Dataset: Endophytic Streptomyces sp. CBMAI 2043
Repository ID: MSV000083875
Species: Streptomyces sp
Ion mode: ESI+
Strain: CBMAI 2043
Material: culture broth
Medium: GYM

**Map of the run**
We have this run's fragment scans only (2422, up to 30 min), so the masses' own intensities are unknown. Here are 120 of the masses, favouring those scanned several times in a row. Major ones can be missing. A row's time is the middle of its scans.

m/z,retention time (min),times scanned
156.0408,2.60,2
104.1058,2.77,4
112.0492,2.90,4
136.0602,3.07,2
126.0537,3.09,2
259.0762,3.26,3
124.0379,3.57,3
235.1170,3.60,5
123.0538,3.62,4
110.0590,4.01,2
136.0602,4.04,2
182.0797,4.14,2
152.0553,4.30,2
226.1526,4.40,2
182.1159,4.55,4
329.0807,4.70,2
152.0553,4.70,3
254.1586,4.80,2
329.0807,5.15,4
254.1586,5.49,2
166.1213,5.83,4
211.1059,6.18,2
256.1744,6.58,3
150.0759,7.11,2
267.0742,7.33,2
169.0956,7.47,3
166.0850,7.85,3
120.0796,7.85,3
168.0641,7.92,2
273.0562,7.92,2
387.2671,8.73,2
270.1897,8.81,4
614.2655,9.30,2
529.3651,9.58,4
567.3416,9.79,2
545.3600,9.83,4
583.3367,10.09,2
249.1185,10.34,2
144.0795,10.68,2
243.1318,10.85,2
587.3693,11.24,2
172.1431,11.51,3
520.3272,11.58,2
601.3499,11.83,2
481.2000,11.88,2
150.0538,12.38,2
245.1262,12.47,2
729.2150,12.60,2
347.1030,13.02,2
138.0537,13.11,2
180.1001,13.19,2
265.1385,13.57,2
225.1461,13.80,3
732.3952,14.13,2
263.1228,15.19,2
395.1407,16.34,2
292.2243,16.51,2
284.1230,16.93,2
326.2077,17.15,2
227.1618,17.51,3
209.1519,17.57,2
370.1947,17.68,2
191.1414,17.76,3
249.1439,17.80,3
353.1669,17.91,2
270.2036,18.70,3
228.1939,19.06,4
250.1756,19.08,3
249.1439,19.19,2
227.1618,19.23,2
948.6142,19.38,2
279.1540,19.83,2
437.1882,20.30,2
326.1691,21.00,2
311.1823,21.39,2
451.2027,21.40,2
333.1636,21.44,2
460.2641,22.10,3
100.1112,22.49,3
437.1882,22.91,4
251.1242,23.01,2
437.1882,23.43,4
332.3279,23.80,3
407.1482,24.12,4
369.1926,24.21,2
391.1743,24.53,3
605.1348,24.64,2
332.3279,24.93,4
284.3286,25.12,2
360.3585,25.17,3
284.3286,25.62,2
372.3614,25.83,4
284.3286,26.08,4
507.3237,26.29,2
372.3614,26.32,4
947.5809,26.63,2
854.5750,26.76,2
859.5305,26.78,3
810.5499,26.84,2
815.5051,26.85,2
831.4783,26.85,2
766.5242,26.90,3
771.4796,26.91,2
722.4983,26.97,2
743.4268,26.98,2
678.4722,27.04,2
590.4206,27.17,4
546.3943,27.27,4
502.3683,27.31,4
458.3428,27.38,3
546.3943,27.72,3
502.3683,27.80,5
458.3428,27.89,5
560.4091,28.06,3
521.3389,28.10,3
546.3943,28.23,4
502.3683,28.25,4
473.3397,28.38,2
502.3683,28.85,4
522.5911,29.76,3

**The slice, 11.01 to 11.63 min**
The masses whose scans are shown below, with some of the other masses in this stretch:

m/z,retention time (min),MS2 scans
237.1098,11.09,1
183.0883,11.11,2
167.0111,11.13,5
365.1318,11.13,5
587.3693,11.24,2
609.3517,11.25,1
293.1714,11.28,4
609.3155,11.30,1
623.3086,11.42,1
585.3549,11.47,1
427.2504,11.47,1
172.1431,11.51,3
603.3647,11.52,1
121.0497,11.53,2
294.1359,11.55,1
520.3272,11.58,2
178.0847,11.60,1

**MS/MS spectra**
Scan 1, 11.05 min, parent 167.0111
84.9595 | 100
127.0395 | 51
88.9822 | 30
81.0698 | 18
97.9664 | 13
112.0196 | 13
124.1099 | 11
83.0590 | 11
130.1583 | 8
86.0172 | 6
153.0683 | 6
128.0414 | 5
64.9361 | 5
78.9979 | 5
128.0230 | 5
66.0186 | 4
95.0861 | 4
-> No confident match or formula.

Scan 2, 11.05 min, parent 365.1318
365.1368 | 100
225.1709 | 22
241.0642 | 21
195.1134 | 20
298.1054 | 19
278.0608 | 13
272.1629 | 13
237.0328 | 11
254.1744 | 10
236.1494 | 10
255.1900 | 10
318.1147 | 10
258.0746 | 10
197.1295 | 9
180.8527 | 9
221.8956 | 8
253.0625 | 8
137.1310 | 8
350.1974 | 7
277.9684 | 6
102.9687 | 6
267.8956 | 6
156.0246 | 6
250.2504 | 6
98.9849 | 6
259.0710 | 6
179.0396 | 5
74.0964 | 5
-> Tentative composition C20H22NaO5+. A better scan would help confirm this.

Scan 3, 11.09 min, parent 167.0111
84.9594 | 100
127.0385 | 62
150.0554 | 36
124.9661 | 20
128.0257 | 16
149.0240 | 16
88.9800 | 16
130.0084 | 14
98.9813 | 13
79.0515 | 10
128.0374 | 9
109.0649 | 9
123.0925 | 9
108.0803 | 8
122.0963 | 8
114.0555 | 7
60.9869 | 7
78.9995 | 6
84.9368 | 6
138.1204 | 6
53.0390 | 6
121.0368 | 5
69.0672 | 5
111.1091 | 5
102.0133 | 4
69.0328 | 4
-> Precursor loses C3H6 to 124.9661. Fragments with one fitting formula: 53.0390 C4H5+.

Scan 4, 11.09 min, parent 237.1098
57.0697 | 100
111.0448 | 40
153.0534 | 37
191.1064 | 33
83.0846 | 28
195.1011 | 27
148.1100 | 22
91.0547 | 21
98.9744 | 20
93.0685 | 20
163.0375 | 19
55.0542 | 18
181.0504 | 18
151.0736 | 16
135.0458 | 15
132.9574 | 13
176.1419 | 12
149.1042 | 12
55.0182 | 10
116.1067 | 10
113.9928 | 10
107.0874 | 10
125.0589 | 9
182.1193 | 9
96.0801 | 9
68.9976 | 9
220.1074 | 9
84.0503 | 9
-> The ion is C13H17O4+. (p = 0.98)

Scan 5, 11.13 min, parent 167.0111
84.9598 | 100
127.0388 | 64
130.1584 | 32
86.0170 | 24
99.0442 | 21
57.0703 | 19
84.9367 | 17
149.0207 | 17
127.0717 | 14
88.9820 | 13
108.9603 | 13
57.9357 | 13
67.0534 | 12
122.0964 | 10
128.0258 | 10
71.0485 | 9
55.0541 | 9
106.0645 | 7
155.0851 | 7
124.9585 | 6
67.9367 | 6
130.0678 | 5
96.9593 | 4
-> Fragments with one fitting formula: 99.0442 C5H7O2+, 55.0541 C4H7+.

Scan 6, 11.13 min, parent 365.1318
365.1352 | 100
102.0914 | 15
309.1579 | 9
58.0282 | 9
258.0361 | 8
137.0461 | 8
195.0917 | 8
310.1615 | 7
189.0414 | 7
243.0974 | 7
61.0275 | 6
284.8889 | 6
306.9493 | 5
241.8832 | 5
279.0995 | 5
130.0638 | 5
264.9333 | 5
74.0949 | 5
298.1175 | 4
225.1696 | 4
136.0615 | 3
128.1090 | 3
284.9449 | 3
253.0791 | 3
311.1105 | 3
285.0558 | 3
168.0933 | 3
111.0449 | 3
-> Tentative composition C20H22NaO5+. A better scan would help confirm this.

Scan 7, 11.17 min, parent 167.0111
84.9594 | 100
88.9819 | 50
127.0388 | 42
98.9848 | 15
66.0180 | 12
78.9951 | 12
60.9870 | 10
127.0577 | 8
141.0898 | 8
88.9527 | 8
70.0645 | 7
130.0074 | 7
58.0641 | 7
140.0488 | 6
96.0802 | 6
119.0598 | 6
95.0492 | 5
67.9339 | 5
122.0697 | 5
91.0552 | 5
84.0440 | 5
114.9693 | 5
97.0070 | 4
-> Unassigned.

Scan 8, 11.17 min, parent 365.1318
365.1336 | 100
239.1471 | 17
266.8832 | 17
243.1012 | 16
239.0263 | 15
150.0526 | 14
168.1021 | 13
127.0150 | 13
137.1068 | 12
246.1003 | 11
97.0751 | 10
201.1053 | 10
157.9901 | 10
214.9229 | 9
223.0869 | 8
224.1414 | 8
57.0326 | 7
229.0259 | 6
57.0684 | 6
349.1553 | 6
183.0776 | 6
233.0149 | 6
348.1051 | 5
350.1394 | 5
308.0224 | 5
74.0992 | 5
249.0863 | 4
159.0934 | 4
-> Fragments with one fitting formula: 168.1021 C9H14NO2+, 137.1068 C8H13N2+.

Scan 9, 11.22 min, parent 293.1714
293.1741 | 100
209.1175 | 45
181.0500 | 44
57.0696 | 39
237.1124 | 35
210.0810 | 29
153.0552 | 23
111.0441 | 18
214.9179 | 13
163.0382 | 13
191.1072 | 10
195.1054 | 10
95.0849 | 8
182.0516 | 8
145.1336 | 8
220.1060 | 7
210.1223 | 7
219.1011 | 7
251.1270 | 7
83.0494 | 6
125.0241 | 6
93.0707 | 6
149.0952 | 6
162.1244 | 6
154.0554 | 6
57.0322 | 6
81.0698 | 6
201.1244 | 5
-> Precursor loses C3H6 to 251.1270, C4H8 to 237.1124. Tentative composition C17H25O4+. A better scan would help confirm this. (p = 0.81)

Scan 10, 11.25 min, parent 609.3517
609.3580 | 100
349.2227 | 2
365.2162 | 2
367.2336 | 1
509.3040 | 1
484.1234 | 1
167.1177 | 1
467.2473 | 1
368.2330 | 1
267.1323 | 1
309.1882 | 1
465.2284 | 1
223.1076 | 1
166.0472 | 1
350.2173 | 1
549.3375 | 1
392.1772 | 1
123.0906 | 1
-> Likely CC(=O)NCCCCCNC(=O)CCC(=O)NCCCCCN(O)C(=O)CCC(=O)NCCCCCN(O)C(C)=O or a close isomer (C27H50N6O8, [M+Na]+). This ion alone may not settle the call. (p = 0.80)

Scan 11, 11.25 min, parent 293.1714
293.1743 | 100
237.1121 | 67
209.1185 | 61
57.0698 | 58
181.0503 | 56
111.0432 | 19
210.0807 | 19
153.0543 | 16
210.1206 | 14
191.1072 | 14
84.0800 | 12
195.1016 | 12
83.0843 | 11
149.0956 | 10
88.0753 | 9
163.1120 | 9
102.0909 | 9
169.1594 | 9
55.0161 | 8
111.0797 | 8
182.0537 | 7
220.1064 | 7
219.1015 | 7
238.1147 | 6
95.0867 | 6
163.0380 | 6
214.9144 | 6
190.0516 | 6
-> Precursor loses C4H8 to 237.1121. Fragments with one fitting formula: 102.0909 C5H12NO+, 88.0753 C4H10NO+, 57.0698 C4H9+.

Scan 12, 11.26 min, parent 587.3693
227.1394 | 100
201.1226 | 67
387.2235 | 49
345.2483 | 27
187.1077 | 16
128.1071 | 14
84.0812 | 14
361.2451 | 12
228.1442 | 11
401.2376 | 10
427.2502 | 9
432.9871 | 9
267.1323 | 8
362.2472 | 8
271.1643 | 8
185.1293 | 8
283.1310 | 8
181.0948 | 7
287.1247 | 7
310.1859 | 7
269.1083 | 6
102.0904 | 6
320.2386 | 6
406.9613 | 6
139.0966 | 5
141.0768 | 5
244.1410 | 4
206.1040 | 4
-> Elutes with scan 10, and together they fit one molecule, C27H50N6O8, as [M+Na]+ there and [M+H]+ here. Likely CC(=O)NCCCCCNC(=O)CCC(=O)NCCCCCN(O)C(=O)CCC(=O)NCCCCCN(O)C(C)=O or a close isomer (C27H50N6O8, [M+H]+). (p = 0.72). Likely class: Fatty Acyls. A better scan would help confirm this.
Chance of each structure for C27H50N6O8 [M+H]+:
- 12% CC(=O)NCCCCCNC(=O)CCC(=O)NCCCCCN(O)C(=O)CCC(=O)NCCCCCN(O)C(C)=O
- 5% CC(=O)NCCCCCNC(=O)CCC(=O)N(O)CCCCCNC(=O)CCC(=O)N(O)CCCCCNC(C)=O
- 83% not listed

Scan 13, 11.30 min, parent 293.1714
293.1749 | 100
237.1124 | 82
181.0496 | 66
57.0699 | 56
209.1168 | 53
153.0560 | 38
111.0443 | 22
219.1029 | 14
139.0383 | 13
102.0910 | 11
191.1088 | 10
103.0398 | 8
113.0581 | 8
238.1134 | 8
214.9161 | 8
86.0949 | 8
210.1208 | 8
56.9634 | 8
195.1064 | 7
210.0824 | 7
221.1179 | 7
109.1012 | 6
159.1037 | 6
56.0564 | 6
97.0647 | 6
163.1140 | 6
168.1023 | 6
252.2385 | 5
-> Precursor loses C4H8 to 237.1124. Tentative composition C17H25O4+. A better scan would help confirm this. (p = 0.78)

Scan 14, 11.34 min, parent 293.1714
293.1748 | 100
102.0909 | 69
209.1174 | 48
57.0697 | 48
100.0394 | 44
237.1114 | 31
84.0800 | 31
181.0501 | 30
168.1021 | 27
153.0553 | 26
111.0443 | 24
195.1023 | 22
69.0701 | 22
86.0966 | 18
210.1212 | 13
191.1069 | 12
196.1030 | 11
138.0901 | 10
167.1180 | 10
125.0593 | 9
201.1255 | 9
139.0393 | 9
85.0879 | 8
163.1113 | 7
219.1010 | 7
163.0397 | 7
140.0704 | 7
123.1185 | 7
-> Precursor loses C4H8 to 237.1114. Fragments with one fitting formula: 111.0443 C6H7O2+, 102.0909 C5H12NO+, 100.0394 C4H6NO2+, 69.0701 C5H9+, 57.0697 C4H9+.

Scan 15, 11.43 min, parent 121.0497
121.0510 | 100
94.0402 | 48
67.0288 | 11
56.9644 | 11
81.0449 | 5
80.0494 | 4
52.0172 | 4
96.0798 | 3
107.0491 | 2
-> Precursor loses HCN to 94.0402. Tentatively Purine, c1ncc2nc[nH]c2n1 (C5H4N4, [M+H]+). (p = 0.69).
Chance of each structure for C5H4N4 [M+H]+:
- 69% Purine, c1ncc2nc[nH]c2n1
- 3% 2,4,7,8-tetrazabicyclo[4.2.1]nona-1(8),2,4,6(9)-tetraene, C1=NC=Nc2cc1[nH]n2
- 28% not listed

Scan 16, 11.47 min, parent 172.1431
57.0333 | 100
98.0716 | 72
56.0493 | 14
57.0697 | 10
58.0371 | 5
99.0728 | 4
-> Likely formula C8H17N3O ([M+H]+, ion C8H18N3O+). (p = 0.71)

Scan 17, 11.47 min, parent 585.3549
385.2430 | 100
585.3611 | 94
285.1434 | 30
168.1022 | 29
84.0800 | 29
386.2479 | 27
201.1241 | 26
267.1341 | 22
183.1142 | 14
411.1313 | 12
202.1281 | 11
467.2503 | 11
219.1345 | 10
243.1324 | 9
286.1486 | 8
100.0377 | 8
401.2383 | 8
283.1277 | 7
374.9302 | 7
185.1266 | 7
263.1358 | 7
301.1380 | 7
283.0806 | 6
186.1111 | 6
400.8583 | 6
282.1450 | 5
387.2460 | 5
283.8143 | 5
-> Peaks explained: 385.2430 C18H33N4O5+, 285.1434 C13H21N2O5+, 168.1022 C9H14NO2+, 84.0800 C5H10N+. C27H48N6O8, [M+H]+: dehydroxynocardamine or an isomer (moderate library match). C1CCCN(O)C(=O)CCC(=O)NCCCCCN(O)C(=O)CCC(=O)NCCCCCNC(=O)CCC(=O)NC1. Class: Phenylpropanoids and polyketides / Macrolactams.

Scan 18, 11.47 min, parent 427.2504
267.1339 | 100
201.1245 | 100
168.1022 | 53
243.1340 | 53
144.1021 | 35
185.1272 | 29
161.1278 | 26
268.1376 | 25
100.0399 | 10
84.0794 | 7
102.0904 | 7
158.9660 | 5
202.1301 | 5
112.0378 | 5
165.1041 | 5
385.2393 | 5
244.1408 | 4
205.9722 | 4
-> Assigned product ions: 267.1339 C13H19N2O4+, 243.1340 C11H19N2O4+, 168.1022 C9H14NO2+. Tentative composition C20H35N4O6+. (p = 0.51)

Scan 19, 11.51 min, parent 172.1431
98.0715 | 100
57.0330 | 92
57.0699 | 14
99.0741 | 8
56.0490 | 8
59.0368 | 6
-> Likely formula C8H17N3O ([M+H]+, ion C8H18N3O+). (p = 0.71)

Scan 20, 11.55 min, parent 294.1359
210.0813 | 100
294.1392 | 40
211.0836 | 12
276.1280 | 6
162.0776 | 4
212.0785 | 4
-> Assigned product ions: 276.1280 C13H18N5S+, 210.0813 C8H12N5S+, 162.0776 C7H8N5+. Likely formula C13H19N5OS ([M+H]+, ion C13H20N5OS+). (p = 0.73)

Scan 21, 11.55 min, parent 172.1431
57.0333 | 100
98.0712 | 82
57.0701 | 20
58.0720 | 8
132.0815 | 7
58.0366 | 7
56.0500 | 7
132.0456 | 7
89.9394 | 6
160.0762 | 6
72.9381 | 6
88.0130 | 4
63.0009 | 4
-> Fragments with one fitting formula: 98.0712 C4H8N3+, 57.0701 C4H9+, 57.0333 C3H5O+, 56.0500 C3H6N+. Formula candidates: C8H18N3O+, score 0.24.

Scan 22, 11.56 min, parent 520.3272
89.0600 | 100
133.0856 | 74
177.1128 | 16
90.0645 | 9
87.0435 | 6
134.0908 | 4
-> Fragment formulas: 177.1128 C8H17O4+, 133.0856 C6H13O3+, 89.0600 C4H9O2+. Best structure, with high confidence: undecaethylene glycol, OCCOCCOCCOCCOCCOCCOCCOCCOCCOCCOCCO (C22H46O12, [M+NH4]+). (p = 0.96). Likely class: Organooxygen compounds.
Chance of each structure for C22H46O12 [M+NH4]+:
- 96% undecaethylene glycol, OCCOCCOCCOCCOCCOCCOCCOCCOCCOCCOCCO
- 4% not listed

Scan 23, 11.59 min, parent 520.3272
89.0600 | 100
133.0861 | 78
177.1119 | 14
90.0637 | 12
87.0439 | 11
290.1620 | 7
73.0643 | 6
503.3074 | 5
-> Best structure, with high confidence: undecaethylene glycol, OCCOCCOCCOCCOCCOCCOCCOCCOCCOCCOCCO (C22H46O12, [M+NH4]+). (p = 0.94).
Chance of each structure for C22H46O12 [M+NH4]+:
- 94% undecaethylene glycol, OCCOCCOCCOCCOCCOCCOCCOCCOCCOCCOCCO
- 6% not listed

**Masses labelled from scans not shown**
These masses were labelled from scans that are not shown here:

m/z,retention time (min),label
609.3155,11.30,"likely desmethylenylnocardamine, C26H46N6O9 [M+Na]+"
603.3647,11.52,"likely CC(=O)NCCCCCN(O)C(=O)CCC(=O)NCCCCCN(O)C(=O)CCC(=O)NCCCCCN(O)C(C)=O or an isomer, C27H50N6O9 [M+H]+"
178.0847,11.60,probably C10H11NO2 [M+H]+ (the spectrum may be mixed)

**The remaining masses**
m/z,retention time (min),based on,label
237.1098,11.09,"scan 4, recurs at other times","C13H17O4+ (perhaps background, or a peak's tail)"
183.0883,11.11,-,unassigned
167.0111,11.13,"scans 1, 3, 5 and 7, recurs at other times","unassigned (perhaps background, or a peak's tail)"
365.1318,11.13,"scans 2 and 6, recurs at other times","tentatively C20H22NaO5+ (perhaps background, or a peak's tail)"
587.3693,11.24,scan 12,"likely CC(=O)NCCCCCNC(=O)CCC(=O)NCCCCCN(O)C(=O)CCC(=O)NCCCCCN(O)C(C)=O or an isomer, C27H50N6O8 [M+H]+"
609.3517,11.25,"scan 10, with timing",probably [M+Na]+ of the molecule that gives 587.3693 (C27H50N6O8)
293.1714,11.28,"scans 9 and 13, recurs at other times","tentatively C17H25O4+ (perhaps background, or a peak's tail)"
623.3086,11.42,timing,probably [M+K]+ of the molecule that gives 585.3549 (tentatively dehydroxynocardamine or an isomer)
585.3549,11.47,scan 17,"tentatively dehydroxynocardamine or an isomer, C27H48N6O8 [M+H]+"
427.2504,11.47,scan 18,tentatively C20H35N4O6+
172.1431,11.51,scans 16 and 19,probably C8H17N3O [M+H]+
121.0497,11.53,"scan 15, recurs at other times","tentatively Purine, C5H4N4 [M+H]+ (perhaps background, or a peak's tail)"
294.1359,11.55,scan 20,probably C13H19N5OS [M+H]+
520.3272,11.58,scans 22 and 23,"undecaethylene glycol, C22H46O12 [M+NH4]+, usually a lab contaminant"

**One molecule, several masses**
- At 11.24 min, 2 masses probably come from one molecule, likely CC(=O)NCCCCCNC(=O)CCC(=O)NCCCCCN(O)C(=O)CCC(=O)NCCCCCN(O)C(C)=O or an isomer (C27H50N6O8): 587.3693 [M+H]+ and 609.3517 [M+Na]+.
- At 11.47 min, 2 masses probably come from one molecule, tentatively dehydroxynocardamine or an isomer (C27H48N6O8): 585.3549 [M+H]+ and 623.3086 [M+K]+.